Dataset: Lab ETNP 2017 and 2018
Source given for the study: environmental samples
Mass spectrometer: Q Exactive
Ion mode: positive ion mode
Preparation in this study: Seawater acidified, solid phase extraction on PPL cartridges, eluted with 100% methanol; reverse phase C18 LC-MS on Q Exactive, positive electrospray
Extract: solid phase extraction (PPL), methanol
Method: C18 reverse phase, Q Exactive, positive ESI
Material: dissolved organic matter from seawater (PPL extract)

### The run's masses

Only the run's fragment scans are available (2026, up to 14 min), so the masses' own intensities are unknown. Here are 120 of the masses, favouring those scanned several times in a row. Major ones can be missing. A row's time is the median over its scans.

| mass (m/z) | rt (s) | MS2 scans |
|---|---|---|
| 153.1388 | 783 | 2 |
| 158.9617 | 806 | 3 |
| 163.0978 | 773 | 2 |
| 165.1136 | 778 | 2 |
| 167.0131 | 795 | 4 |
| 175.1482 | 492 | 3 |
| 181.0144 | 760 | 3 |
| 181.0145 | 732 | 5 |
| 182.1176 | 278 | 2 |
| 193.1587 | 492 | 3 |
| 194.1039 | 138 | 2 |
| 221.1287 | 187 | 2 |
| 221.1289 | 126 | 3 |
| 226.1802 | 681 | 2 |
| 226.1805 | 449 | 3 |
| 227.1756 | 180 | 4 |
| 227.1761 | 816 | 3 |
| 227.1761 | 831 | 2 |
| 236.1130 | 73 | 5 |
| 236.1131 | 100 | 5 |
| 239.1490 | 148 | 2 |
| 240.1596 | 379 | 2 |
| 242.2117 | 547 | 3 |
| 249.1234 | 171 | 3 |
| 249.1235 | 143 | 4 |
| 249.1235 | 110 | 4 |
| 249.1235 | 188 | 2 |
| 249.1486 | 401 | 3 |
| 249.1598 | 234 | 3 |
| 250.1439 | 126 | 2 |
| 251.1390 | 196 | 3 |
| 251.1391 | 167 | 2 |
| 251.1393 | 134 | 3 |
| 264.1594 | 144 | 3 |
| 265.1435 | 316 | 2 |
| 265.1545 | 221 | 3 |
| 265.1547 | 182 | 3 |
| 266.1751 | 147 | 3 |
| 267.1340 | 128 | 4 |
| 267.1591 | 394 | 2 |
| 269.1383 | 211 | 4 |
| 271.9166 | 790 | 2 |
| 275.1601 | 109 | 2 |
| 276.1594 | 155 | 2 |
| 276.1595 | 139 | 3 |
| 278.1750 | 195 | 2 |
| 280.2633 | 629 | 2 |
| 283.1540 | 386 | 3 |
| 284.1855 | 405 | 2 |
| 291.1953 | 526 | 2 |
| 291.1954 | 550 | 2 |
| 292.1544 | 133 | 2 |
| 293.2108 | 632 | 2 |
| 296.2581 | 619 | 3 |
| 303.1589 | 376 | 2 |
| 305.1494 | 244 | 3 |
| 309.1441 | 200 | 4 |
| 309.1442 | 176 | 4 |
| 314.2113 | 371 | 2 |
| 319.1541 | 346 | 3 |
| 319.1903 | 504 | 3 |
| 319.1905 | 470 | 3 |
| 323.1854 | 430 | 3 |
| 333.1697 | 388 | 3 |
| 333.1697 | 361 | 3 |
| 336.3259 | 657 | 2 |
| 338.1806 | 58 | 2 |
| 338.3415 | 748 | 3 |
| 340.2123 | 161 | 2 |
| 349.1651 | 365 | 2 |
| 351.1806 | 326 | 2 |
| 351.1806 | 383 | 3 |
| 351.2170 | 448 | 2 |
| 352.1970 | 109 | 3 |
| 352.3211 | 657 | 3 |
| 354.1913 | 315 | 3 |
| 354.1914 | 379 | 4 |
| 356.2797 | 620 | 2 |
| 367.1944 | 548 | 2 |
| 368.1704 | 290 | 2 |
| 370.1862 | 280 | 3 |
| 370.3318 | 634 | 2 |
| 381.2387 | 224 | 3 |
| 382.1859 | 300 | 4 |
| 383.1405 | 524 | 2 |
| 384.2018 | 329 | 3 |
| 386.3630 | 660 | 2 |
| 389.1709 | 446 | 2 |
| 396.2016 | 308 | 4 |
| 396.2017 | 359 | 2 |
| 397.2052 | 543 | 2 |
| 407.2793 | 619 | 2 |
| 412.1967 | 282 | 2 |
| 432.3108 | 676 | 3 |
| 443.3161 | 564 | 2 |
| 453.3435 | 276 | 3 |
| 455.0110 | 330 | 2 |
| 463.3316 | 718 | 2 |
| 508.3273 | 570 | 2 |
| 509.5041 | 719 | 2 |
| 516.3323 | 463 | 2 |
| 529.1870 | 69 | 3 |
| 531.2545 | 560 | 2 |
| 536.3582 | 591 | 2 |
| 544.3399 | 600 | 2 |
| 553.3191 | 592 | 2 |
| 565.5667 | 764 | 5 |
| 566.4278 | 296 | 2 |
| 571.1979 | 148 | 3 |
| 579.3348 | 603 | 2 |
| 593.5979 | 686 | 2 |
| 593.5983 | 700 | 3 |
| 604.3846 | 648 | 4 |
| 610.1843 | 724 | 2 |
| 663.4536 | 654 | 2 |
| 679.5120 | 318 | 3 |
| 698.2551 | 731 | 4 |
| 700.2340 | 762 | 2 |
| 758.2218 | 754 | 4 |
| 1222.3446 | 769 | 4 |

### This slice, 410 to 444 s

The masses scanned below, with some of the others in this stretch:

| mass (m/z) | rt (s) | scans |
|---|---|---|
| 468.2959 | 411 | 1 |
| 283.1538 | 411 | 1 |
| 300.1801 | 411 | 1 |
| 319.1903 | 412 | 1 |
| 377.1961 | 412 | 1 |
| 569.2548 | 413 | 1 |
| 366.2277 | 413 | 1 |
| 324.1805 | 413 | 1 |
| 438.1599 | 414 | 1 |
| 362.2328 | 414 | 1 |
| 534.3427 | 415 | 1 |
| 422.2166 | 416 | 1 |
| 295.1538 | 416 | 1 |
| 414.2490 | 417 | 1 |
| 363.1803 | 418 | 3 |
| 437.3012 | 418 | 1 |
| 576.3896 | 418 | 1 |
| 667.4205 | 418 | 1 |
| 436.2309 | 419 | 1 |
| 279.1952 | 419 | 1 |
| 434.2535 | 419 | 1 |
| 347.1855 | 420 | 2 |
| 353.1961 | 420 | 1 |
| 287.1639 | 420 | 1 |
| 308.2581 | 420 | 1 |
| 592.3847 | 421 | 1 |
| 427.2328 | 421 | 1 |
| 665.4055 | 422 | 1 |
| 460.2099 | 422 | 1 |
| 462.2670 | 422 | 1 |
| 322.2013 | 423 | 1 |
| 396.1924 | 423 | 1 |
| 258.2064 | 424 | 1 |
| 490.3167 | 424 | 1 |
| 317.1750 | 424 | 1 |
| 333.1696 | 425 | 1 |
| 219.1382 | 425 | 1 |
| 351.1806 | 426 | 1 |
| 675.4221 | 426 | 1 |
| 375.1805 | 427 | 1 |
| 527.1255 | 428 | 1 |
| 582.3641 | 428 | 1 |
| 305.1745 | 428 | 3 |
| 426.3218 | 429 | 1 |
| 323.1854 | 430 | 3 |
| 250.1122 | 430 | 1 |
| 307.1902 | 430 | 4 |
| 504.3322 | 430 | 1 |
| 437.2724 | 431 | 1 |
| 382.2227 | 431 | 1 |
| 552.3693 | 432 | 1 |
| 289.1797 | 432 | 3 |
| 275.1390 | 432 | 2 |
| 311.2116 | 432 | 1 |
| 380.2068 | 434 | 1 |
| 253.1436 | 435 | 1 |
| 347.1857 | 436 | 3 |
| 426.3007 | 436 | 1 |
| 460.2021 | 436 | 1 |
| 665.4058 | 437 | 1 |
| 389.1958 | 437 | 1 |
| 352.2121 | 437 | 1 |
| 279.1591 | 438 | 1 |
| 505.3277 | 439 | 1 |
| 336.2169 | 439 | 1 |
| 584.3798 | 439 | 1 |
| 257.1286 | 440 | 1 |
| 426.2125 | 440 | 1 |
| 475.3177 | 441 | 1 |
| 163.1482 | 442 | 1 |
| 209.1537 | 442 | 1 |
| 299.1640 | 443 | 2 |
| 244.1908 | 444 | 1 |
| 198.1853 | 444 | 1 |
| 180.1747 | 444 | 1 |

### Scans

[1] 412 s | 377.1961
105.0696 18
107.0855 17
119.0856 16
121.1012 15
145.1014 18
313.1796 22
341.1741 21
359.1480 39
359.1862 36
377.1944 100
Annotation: C21H29O6+; most likely C21H28O6 as [M+H]+. No structure assigned.
Peak assignments: 377.1944 C21H29O6+ (precursor) | 359.1862 C21H27O5+ (loss of H2O) | 341.1741 C21H25O4+ (loss of 2 H2O) | 313.1796 C20H25O3+ (loss of CH2O2 + H2O) | 119.0856 C9H11+ | 107.0855 C8H11+ | 105.0696 C8H9+

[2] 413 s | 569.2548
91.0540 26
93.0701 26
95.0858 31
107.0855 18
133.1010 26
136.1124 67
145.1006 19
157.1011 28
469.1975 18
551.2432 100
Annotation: Neutral losses: H2O to 551.2432. Small ions: 157.1011 C12H13+, 136.1124 C9H14N+, 107.0855 C8H11+, 95.0858 C7H11+, 93.0701 C7H9+, 91.0540 C7H7+.

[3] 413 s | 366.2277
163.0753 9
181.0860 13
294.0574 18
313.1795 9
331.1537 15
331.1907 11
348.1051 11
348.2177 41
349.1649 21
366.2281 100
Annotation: Ion formula probably C20H32NO5+.
Peak assignments: 366.2281 C20H32NO5+ (precursor) | 348.2177 C20H30NO4+ (loss of H2O) | 331.1907 C20H27O4+ (loss of H2O + NH3) | 313.1795 C20H25O3+ (loss of 2 H2O + NH3) | 181.0860 C10H13O3+ | 163.0753 C10H11O2+

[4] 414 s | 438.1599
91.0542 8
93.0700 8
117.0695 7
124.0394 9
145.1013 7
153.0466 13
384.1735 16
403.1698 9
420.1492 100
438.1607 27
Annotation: Candidate ion formulas, none certain: C23H30Cl2NO3+ 0.15; C27H26ClNNaO+ 0.08. Neutral losses: H2O to 420.1492. Small ions: 124.0394 C6H6NO2+, 117.0695 C9H9+, 93.0700 C7H9+, 91.0542 C7H7+.

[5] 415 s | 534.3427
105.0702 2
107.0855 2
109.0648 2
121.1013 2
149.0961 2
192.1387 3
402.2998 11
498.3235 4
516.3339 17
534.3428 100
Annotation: The ion is C30H48NO7+.
Peak assignments: 534.3428 C30H48NO7+ (precursor) | 402.2998 C25H40NO3+ | 192.1387 C12H18NO+ | 149.0961 C10H13O+ | 109.0648 C7H9O+ | 107.0855 C8H11+ | 105.0702 C8H9+

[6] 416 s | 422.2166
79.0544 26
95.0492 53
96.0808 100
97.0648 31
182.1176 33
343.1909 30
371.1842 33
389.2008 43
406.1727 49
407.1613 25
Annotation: Ion formula probably C22H32NO7+. A better scan would help confirm this.
Peak assignments: 343.1909 C21H27O4+ (loss of CH5NO3) | 182.1176 C10H16NO2+ | 97.0648 C6H9O+ | 95.0492 C6H7O+ | 79.0544 C6H7+

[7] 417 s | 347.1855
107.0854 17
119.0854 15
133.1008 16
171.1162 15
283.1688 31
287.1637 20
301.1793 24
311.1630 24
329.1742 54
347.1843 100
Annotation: The ion is C20H27O5+.
Peak assignments: 347.1843 C20H27O5+ (precursor) | 329.1742 C20H25O4+ (loss of H2O) | 301.1793 C19H25O3+ (loss of CH2O2) | 287.1637 C18H23O3+ (loss of C2H4O2) | 283.1688 C19H23O2+ (loss of CH2O2 + H2O) | 171.1162 C13H15+ | 119.0854 C9H11+ | 107.0854 C8H11+

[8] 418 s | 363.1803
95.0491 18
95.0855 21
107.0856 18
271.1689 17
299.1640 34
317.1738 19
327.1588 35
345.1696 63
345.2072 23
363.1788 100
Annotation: C20H27O6+; most likely C20H26O6 as [M+H]+. No structure assigned.
Peak assignments: 363.1788 C20H27O6+ (precursor) | 345.1696 C20H25O5+ (loss of H2O) | 327.1588 C20H23O4+ (loss of 2 H2O) | 317.1738 C19H25O4+ (loss of CH2O2) | 299.1640 C19H23O3+ (loss of CH2O2 + H2O) | 271.1689 C18H23O2+ (loss of C2H4O4) | 107.0856 C8H11+ | 95.0855 C7H11+ | 95.0491 C6H7O+

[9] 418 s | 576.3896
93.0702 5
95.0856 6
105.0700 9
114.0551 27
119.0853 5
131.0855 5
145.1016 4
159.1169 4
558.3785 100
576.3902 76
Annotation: The ion is C33H54NO7+.
Peak assignments: 576.3902 C33H54NO7+ (precursor) | 558.3785 C33H52NO6+ (loss of H2O) | 159.1169 C12H15+ | 131.0855 C10H11+ | 119.0853 C9H11+ | 114.0551 C5H8NO2+ | 105.0700 C8H9+ | 95.0856 C7H11+ | 93.0702 C7H9+

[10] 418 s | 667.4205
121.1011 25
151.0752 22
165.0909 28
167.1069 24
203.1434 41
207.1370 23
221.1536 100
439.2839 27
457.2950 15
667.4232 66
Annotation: Ion formula probably C40H59O8+.
Peak assignments: 667.4232 C40H59O8+ (precursor) | 457.2950 C28H41O5+ | 439.2839 C28H39O4+ | 221.1536 C14H21O2+ | 207.1370 C13H19O2+ | 203.1434 C14H19O+ | 167.1069 C10H15O2+ | 165.0909 C10H13O2+ | 151.0752 C9H11O2+

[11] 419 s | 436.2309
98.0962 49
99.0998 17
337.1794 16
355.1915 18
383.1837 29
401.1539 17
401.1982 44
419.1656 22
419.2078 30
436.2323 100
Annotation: C21H35NNaO7+; most likely C21H35NO7 as [M+Na]+. No structure assigned. Another ion of the same compound would help confirm this.
Peak assignments: 436.2323 C21H35NNaO7+ (precursor) | 98.0962 C6H12N+

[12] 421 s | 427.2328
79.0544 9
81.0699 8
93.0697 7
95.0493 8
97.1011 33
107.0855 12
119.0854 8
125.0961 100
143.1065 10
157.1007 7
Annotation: C22H35O8+; most likely C22H34O8 as [M+H]+. No structure assigned.
Peak assignments: 157.1007 C12H13+ | 143.1065 C8H15O2+ | 125.0961 C8H13O+ | 119.0854 C9H11+ | 107.0855 C8H11+ | 97.1011 C7H13+ | 95.0493 C6H7O+ | 93.0697 C7H9+ | 81.0699 C6H9+ | 79.0544 C6H7+

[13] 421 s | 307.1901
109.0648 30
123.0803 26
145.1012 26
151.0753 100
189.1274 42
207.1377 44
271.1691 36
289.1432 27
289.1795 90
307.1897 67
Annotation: Level 3: related to the [M+H]+ ion of parthenolide, C=C1C(=O)OC2C1CCC(C)=CCCC1(C)OC21, with +C3H6O (+58.0419 Da). Formula C18H26O4, [M+H]+. The scaffold is a hypothesis.
Peak assignments: 307.1897 C18H27O4+ (precursor) | 289.1795 C18H25O3+ (loss of H2O) | 271.1691 C18H23O2+ (loss of 2 H2O) | 189.1274 C13H17O+ | 151.0753 C9H11O2+ | 123.0803 C8H11O+ | 109.0648 C7H9O+

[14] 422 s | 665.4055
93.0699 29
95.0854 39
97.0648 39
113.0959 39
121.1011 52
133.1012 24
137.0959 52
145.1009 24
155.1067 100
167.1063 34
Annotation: Formula C40H56O8 ([M+H]+), rings plus double bonds: 13. No structure assigned.
Peak assignments: 167.1063 C10H15O2+ | 155.1067 C9H15O2+ | 137.0959 C9H13O+ | 113.0959 C7H13O+ | 97.0648 C6H9O+ | 95.0854 C7H11+ | 93.0699 C7H9+

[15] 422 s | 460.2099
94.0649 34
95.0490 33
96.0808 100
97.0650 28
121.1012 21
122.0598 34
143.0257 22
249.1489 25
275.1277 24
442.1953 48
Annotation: Small ions: 122.0598 C7H8NO+, 97.0650 C6H9O+, 96.0808 C6H10N+, 95.0490 C6H7O+, 94.0649 C6H8N+.

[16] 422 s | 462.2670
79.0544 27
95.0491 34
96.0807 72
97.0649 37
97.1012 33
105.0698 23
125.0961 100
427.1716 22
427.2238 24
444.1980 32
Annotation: Candidate ion formulas, none certain: C26H40NO4S+ 0.72. If right, neutral C26H39NO4S, [M+H]+. Assuming C26H40NO4S+: assigned product ions: 125.0961 C8H13O+, 105.0698 C8H9+, 97.1012 C7H13+, 97.0649 C6H9O+, 96.0807 C6H10N+, 95.0491 C6H7O+, 79.0544 C6H7+.

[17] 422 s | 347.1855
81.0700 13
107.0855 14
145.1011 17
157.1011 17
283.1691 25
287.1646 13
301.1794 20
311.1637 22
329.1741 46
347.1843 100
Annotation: The ion is C20H27O5+.
Peak assignments: 347.1843 C20H27O5+ (precursor) | 329.1741 C20H25O4+ (loss of H2O) | 311.1637 C20H23O3+ (loss of 2 H2O) | 301.1794 C19H25O3+ (loss of CH2O2) | 287.1646 C18H23O3+ (loss of C2H4O2) | 283.1691 C19H23O2+ (loss of CH2O2 + H2O) | 157.1011 C12H13+ | 107.0855 C8H11+ | 81.0700 C6H9+

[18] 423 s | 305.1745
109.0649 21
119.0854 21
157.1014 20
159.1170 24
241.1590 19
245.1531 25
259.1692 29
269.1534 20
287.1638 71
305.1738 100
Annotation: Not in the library, but it fragments like parthenolide (C=C1C(=O)OC2C1CCC(C)=CCCC1(C)OC21) offset by +56.0262 = +C3H4O. Ion C18H25O4+, neutral C18H24O4. The scaffold is a hypothesis.
Peak assignments: 305.1738 C18H25O4+ (precursor) | 287.1638 C18H23O3+ (loss of H2O) | 269.1534 C18H21O2+ (loss of 2 H2O) | 259.1692 C17H23O2+ (loss of CH2O2) | 245.1531 C16H21O2+ (loss of C2H4O2) | 241.1590 C17H21O+ (loss of CH2O2 + H2O) | 159.1170 C12H15+ | 157.1014 C12H13+ | 119.0854 C9H11+ | 109.0649 C7H9O+

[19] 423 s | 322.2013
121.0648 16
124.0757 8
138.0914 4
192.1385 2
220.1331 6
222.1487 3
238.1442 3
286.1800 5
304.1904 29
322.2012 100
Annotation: The ion is C18H28NO4+.
Peak assignments: 322.2012 C18H28NO4+ (precursor) | 304.1904 C18H26NO3+ (loss of H2O) | 286.1800 C18H24NO2+ (loss of 2 H2O) | 238.1442 C13H20NO3+ (loss of C5H8O) | 222.1487 C13H20NO2+ | 220.1331 C13H18NO2+ | 192.1385 C12H18NO+ | 138.0914 C8H12NO+ | 124.0757 C7H10NO+ | 121.0648 C8H9O+

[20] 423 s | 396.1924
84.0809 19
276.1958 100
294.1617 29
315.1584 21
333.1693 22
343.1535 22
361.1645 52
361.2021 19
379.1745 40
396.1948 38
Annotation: Small ions: 84.0809 C5H10N+.

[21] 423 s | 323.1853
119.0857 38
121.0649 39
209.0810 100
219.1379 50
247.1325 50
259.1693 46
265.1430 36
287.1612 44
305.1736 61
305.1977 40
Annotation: The ion is C18H27O5+.
Peak assignments: 265.1430 C15H21O4+ (loss of C3H6O) | 259.1693 C17H23O2+ (loss of CH2O2 + H2O) | 247.1325 C15H19O3+ (loss of C3H8O2) | 219.1379 C14H19O2+ | 209.0810 C11H13O4+ | 121.0649 C8H9O+ | 119.0857 C9H11+

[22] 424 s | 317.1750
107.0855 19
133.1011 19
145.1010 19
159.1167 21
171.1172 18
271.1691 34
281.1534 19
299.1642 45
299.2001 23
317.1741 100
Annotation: C19H25O4+; most likely C19H24O4 as [M+H]+. No structure assigned.
Peak assignments: 317.1741 C19H25O4+ (precursor) | 299.1642 C19H23O3+ (loss of H2O) | 281.1534 C19H21O2+ (loss of 2 H2O) | 271.1691 C18H23O2+ (loss of CH2O2) | 171.1172 C13H15+ | 159.1167 C12H15+ | 107.0855 C8H11+

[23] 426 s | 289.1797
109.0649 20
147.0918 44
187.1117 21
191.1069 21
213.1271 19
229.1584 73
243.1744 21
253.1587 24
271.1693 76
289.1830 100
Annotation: Neutral losses: H2O to 271.1693, 2 H2O to 253.1587, CH2O2 to 243.1744, C2H4O2 to 229.1584. Small ions: 109.0649 C7H9O+.

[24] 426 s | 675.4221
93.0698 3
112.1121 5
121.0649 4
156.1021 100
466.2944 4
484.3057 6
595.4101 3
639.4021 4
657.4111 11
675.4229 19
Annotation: Candidate ion formulas, none certain: C37H59N2O9+ 0.59. If right, neutral C37H58N2O9, [M+H]+. Assuming C37H59N2O9+: assigned product ions: 657.4111 C37H57N2O8+, 639.4021 C37H55N2O7+, 484.3057 C29H42NO5+, 156.1021 C8H14NO2+, 112.1121 C7H14N+. Neutral losses: H2O to 657.4111.

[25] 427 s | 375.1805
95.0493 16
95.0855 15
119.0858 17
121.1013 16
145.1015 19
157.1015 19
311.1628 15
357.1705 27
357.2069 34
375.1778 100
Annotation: Neutral losses: H2O to 357.1705. Small ions: 157.1015 C12H13+, 119.0858 C9H11+, 95.0855 C7H11+, 95.0493 C6H7O+.

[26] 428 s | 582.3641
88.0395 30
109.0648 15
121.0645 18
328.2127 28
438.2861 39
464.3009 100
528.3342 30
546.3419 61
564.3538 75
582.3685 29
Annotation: The ion is C31H52NO9+.
Peak assignments: 582.3685 C31H52NO9+ (precursor) | 564.3538 C31H50NO8+ (loss of H2O) | 546.3419 C31H48NO7+ (loss of 2 H2O) | 464.3009 C26H42NO6+ | 438.2861 C24H40NO6+ | 328.2127 C17H30NO5+ | 121.0645 C8H9O+ | 109.0648 C7H9O+ | 88.0395 C3H6NO2+

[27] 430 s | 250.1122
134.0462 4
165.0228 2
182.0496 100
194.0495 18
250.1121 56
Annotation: Tentatively N-(3-methylbut-2-enyl)-2-methylsulfanyl-7H-purin-6-amine, CSc1nc(NCC=C(C)C)c2[nH]cnc2n1 (C11H15N5S, [M+H]+).
Chance of each structure for C11H15N5S [M+H]+: N-(3-methylbut-2-enyl)-2-methylsulfanyl-7H-purin-6-amine, CSc1nc(NCC=C(C)C)c2[nH]cnc2n1 0.61 | none of these 0.39
Peak assignments: 250.1121 C11H16N5S+ (precursor) | 194.0495 C7H8N5S+ (loss of C4H8) | 182.0496 C6H8N5S+ (loss of C5H8) | 134.0462 C5H4N5+

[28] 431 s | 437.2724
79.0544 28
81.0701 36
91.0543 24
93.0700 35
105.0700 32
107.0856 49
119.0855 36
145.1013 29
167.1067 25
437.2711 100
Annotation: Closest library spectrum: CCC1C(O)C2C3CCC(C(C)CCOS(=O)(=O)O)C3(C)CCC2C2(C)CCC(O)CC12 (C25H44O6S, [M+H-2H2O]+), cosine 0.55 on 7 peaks; too weak to name it. Candidate ion formulas, none certain: C25H41O4S+ 0.37. Small ions: 167.1067 C10H15O2+, 119.0855 C9H11+, 107.0856 C8H11+, 105.0700 C8H9+, 93.0700 C7H9+, 91.0543 C7H7+, 81.0701 C6H9+, 79.0544 C6H7+.

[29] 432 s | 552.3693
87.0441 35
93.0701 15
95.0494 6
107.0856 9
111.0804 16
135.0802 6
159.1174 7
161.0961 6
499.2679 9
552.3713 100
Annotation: Candidate ion formulas, none certain: C34H50NO5+ 0.29. Small ions: 135.0802 C9H11O+, 111.0804 C7H11O+, 107.0856 C8H11+, 95.0494 C6H7O+, 93.0701 C7H9+, 87.0441 C4H7O2+.

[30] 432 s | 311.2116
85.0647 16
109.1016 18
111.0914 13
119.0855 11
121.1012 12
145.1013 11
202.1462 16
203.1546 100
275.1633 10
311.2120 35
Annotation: The ion is C20H27N2O+.
Peak assignments: 311.2120 C20H27N2O+ (precursor) | 203.1546 C13H19N2+ | 202.1462 C13H18N2+• | 119.0855 C9H11+ | 111.0914 C6H11N2+ | 109.1016 C8H13+ | 85.0647 C5H9O+

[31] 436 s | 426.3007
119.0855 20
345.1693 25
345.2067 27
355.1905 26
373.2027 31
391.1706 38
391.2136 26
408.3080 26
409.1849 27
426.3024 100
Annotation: Ion formula probably C27H40NO3+.

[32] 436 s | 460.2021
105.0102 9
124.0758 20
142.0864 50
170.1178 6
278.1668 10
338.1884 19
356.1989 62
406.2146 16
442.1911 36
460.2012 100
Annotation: Neutral losses: H2O to 442.1911. Small ions: 170.1178 C9H16NO2+, 142.0864 C7H12NO2+, 124.0758 C7H10NO+.

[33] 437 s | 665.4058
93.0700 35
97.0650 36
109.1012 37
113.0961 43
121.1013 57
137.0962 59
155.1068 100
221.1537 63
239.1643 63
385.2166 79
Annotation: Ion formula probably C40H57O8+.
Peak assignments: 385.2166 C27H29O2+ | 239.1643 C14H23O3+ | 221.1537 C14H21O2+ | 155.1068 C9H15O2+ | 137.0962 C9H13O+ | 113.0961 C7H13O+ | 109.1012 C8H13+ | 97.0650 C6H9O+ | 93.0700 C7H9+

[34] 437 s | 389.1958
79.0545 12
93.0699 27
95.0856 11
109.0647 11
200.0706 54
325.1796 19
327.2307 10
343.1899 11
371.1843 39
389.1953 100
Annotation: The ion is C22H29O6+.
Peak assignments: 389.1953 C22H29O6+ (precursor) | 371.1843 C22H27O5+ (loss of H2O) | 343.1899 C21H27O4+ (loss of CH2O2) | 325.1796 C21H25O3+ (loss of CH2O2 + H2O) | 109.0647 C7H9O+ | 95.0856 C7H11+ | 93.0699 C7H9+ | 79.0545 C6H7+

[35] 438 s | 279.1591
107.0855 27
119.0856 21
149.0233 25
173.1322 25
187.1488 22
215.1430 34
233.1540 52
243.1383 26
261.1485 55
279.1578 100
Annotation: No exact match. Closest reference: Burrodin, C=C1C(=O)OC2CC(C)C3C(O)CC(=O)C3(C)CC12 ([M+H]+ 265.1434), shifted by +14.0157 (+CH2). Formula C16H22O4, [M+H]+. The formula is firmer than the structure.
Peak assignments: 279.1578 C16H23O4+ (precursor) | 261.1485 C16H21O3+ (loss of H2O) | 243.1383 C16H19O2+ (loss of 2 H2O) | 233.1540 C15H21O2+ (loss of CH2O2) | 215.1430 C15H19O+ (loss of CH2O2 + H2O) | 187.1488 C14H19+ (loss of C2H4O4) | 173.1322 C13H17+ | 119.0856 C9H11+ | 107.0855 C8H11+

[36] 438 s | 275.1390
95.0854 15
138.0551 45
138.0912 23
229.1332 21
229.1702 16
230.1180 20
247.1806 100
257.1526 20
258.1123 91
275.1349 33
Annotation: C15H19N2O3+; most likely C15H18N2O3 as [M+H]+. No structure assigned.
Peak assignments: 258.1123 C15H16NO3+ (loss of NH3) | 230.1180 C14H16NO2+ (loss of CH3NO) | 229.1332 C14H17N2O+ (loss of CH2O2) | 138.0912 C8H12NO+ | 138.0551 C7H8NO2+ | 95.0854 C7H11+

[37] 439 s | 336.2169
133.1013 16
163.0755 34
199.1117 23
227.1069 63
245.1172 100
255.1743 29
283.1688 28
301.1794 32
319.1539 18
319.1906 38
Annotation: C19H30NO4+; most likely C19H26O4 as [M+NH4]+. No structure assigned.

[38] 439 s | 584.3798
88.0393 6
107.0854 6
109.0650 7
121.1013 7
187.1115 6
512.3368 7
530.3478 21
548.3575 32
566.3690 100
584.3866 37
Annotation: C31H54NO9+; most likely C31H53NO9 as [M+H]+. No structure assigned.
Peak assignments: 566.3690 C31H52NO8+ (loss of H2O) | 548.3575 C31H50NO7+ (loss of 2 H2O) | 530.3478 C31H48NO6+ (loss of 3 H2O) | 512.3368 C31H46NO5+ | 187.1115 C13H15O+ | 109.0650 C7H9O+ | 107.0854 C8H11+ | 88.0393 C3H6NO2+

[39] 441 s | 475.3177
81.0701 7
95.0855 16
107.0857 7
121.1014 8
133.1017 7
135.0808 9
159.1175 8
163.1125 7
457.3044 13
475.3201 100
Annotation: Small ions: 135.0808 C9H11O+, 107.0857 C8H11+, 95.0855 C7H11+, 81.0701 C6H9+.

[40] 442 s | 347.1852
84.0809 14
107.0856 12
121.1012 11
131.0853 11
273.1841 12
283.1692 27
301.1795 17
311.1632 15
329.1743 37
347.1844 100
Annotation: Neutral losses: H2O to 329.1743, 2 H2O to 311.1632, CH2O2 to 301.1795, CH2O2 + H2O to 283.1692. Small ions: 131.0853 C10H11+, 107.0856 C8H11+, 84.0809 C5H10N+.

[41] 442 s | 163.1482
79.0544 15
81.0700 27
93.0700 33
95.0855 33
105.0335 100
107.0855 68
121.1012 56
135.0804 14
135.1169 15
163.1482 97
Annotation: The ion is C12H19+. Possibly formed in the source.
Peak assignments: 163.1482 C12H19+ (precursor) | 135.1169 C10H15+ (loss of C2H4) | 107.0855 C8H11+ (loss of C4H8) | 95.0855 C7H11+ (loss of C5H8) | 93.0700 C7H9+ (loss of C5H10) | 81.0700 C6H9+ (loss of C6H10) | 79.0544 C6H7+ (loss of C6H12)

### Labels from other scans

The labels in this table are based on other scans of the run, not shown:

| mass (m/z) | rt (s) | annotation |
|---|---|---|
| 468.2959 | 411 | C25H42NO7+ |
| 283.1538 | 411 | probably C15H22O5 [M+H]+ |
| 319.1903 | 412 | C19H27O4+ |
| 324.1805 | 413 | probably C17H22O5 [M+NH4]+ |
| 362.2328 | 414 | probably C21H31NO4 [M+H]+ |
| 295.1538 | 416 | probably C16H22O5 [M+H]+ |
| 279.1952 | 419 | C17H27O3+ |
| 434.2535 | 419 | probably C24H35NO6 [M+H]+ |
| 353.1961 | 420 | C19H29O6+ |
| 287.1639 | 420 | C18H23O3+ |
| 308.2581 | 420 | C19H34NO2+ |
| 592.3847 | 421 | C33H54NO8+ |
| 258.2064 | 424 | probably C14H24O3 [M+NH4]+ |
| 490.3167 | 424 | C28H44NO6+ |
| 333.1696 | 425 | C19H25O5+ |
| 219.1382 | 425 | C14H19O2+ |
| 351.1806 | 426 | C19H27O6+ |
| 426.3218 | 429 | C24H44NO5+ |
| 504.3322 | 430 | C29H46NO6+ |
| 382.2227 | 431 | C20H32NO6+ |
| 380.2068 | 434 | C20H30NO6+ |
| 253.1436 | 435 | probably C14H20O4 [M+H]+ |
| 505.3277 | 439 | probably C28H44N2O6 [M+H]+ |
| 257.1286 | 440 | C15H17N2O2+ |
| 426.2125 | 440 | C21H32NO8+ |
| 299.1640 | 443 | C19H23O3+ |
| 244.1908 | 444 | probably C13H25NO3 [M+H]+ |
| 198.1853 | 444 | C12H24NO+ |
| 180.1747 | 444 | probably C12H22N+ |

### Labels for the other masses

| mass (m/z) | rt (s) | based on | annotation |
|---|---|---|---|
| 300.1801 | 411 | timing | probably [M+NH4]+ of the molecule that gives 283.1538 (C15H22O5) |
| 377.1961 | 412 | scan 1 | probably C21H28O6 [M+H]+ |
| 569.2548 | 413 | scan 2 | unknown |
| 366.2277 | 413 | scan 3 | tentatively C20H32NO5+ |
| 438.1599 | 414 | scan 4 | unknown |
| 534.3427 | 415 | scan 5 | C30H48NO7+ |
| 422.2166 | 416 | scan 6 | tentatively C22H32NO7+ |
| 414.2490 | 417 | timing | probably [M+H]+ of the molecule that gives 436.2309 (C21H35NO7) |
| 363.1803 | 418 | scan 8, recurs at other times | probably C20H26O6 [M+H]+ (perhaps background, or a peak's tail) |
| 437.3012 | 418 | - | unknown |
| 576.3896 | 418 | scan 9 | C33H54NO7+ |
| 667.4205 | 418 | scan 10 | tentatively C40H59O8+ |
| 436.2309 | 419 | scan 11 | probably C21H35NO7 [M+Na]+ |
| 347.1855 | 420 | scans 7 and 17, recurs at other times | C20H27O5+ (perhaps background, or a peak's tail) |
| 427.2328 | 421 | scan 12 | probably C22H34O8 [M+H]+ |
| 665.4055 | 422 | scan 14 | probably C40H56O8 [M+H]+ |
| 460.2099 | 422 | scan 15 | unknown |
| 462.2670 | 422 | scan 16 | unknown |
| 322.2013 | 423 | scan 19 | C18H28NO4+ |
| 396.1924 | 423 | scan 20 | unknown |
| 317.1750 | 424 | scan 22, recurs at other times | probably C19H24O4 [M+H]+ (perhaps background, or a peak's tail) |
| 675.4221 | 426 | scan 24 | unknown |
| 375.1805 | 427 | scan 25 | unknown |
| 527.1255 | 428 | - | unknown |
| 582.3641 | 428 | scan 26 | C31H52NO9+ |
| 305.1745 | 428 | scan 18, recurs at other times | C18H25O4+ (perhaps background, or a peak's tail) |
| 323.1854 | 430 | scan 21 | C18H27O5+ |
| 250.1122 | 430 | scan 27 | tentatively N-(3-methylbut-2-enyl)-2-methylsulfanyl-7H-purin-6-amine, C11H15N5S [M+H]+ |
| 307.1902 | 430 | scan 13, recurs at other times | probably C18H26O4 [M+H]+ (perhaps background, or a peak's tail) |
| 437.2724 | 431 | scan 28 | unknown |
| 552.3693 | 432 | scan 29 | unknown |
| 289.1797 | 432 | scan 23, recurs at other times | unknown (perhaps background, or a peak's tail) |
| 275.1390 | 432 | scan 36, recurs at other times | probably C15H18N2O3 [M+H]+ (perhaps background, or a peak's tail) |
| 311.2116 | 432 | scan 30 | C20H27N2O+ |
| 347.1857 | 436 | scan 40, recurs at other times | unknown (perhaps background, or a peak's tail) |
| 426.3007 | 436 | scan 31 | tentatively C27H40NO3+ |
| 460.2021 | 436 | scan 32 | unknown |
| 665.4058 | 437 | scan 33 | tentatively C40H57O8+ |
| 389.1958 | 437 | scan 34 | C22H29O6+ |
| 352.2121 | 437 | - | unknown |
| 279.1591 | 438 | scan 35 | probably C16H22O4 [M+H]+ |
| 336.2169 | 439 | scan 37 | probably C19H26O4 [M+NH4]+ |
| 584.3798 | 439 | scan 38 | probably C31H53NO9 [M+H]+ |
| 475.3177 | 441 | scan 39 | unknown |
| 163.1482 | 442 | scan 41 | C12H19+ |
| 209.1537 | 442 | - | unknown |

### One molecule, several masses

- At 411 s, 2 masses probably come from one molecule, C15H22O5: 283.1538 [M+H]+ and 300.1801 [M+NH4]+.
- At 419 s, 2 masses probably come from one molecule, C21H35NO7: 436.2309 [M+Na]+ and 414.2490 [M+H]+.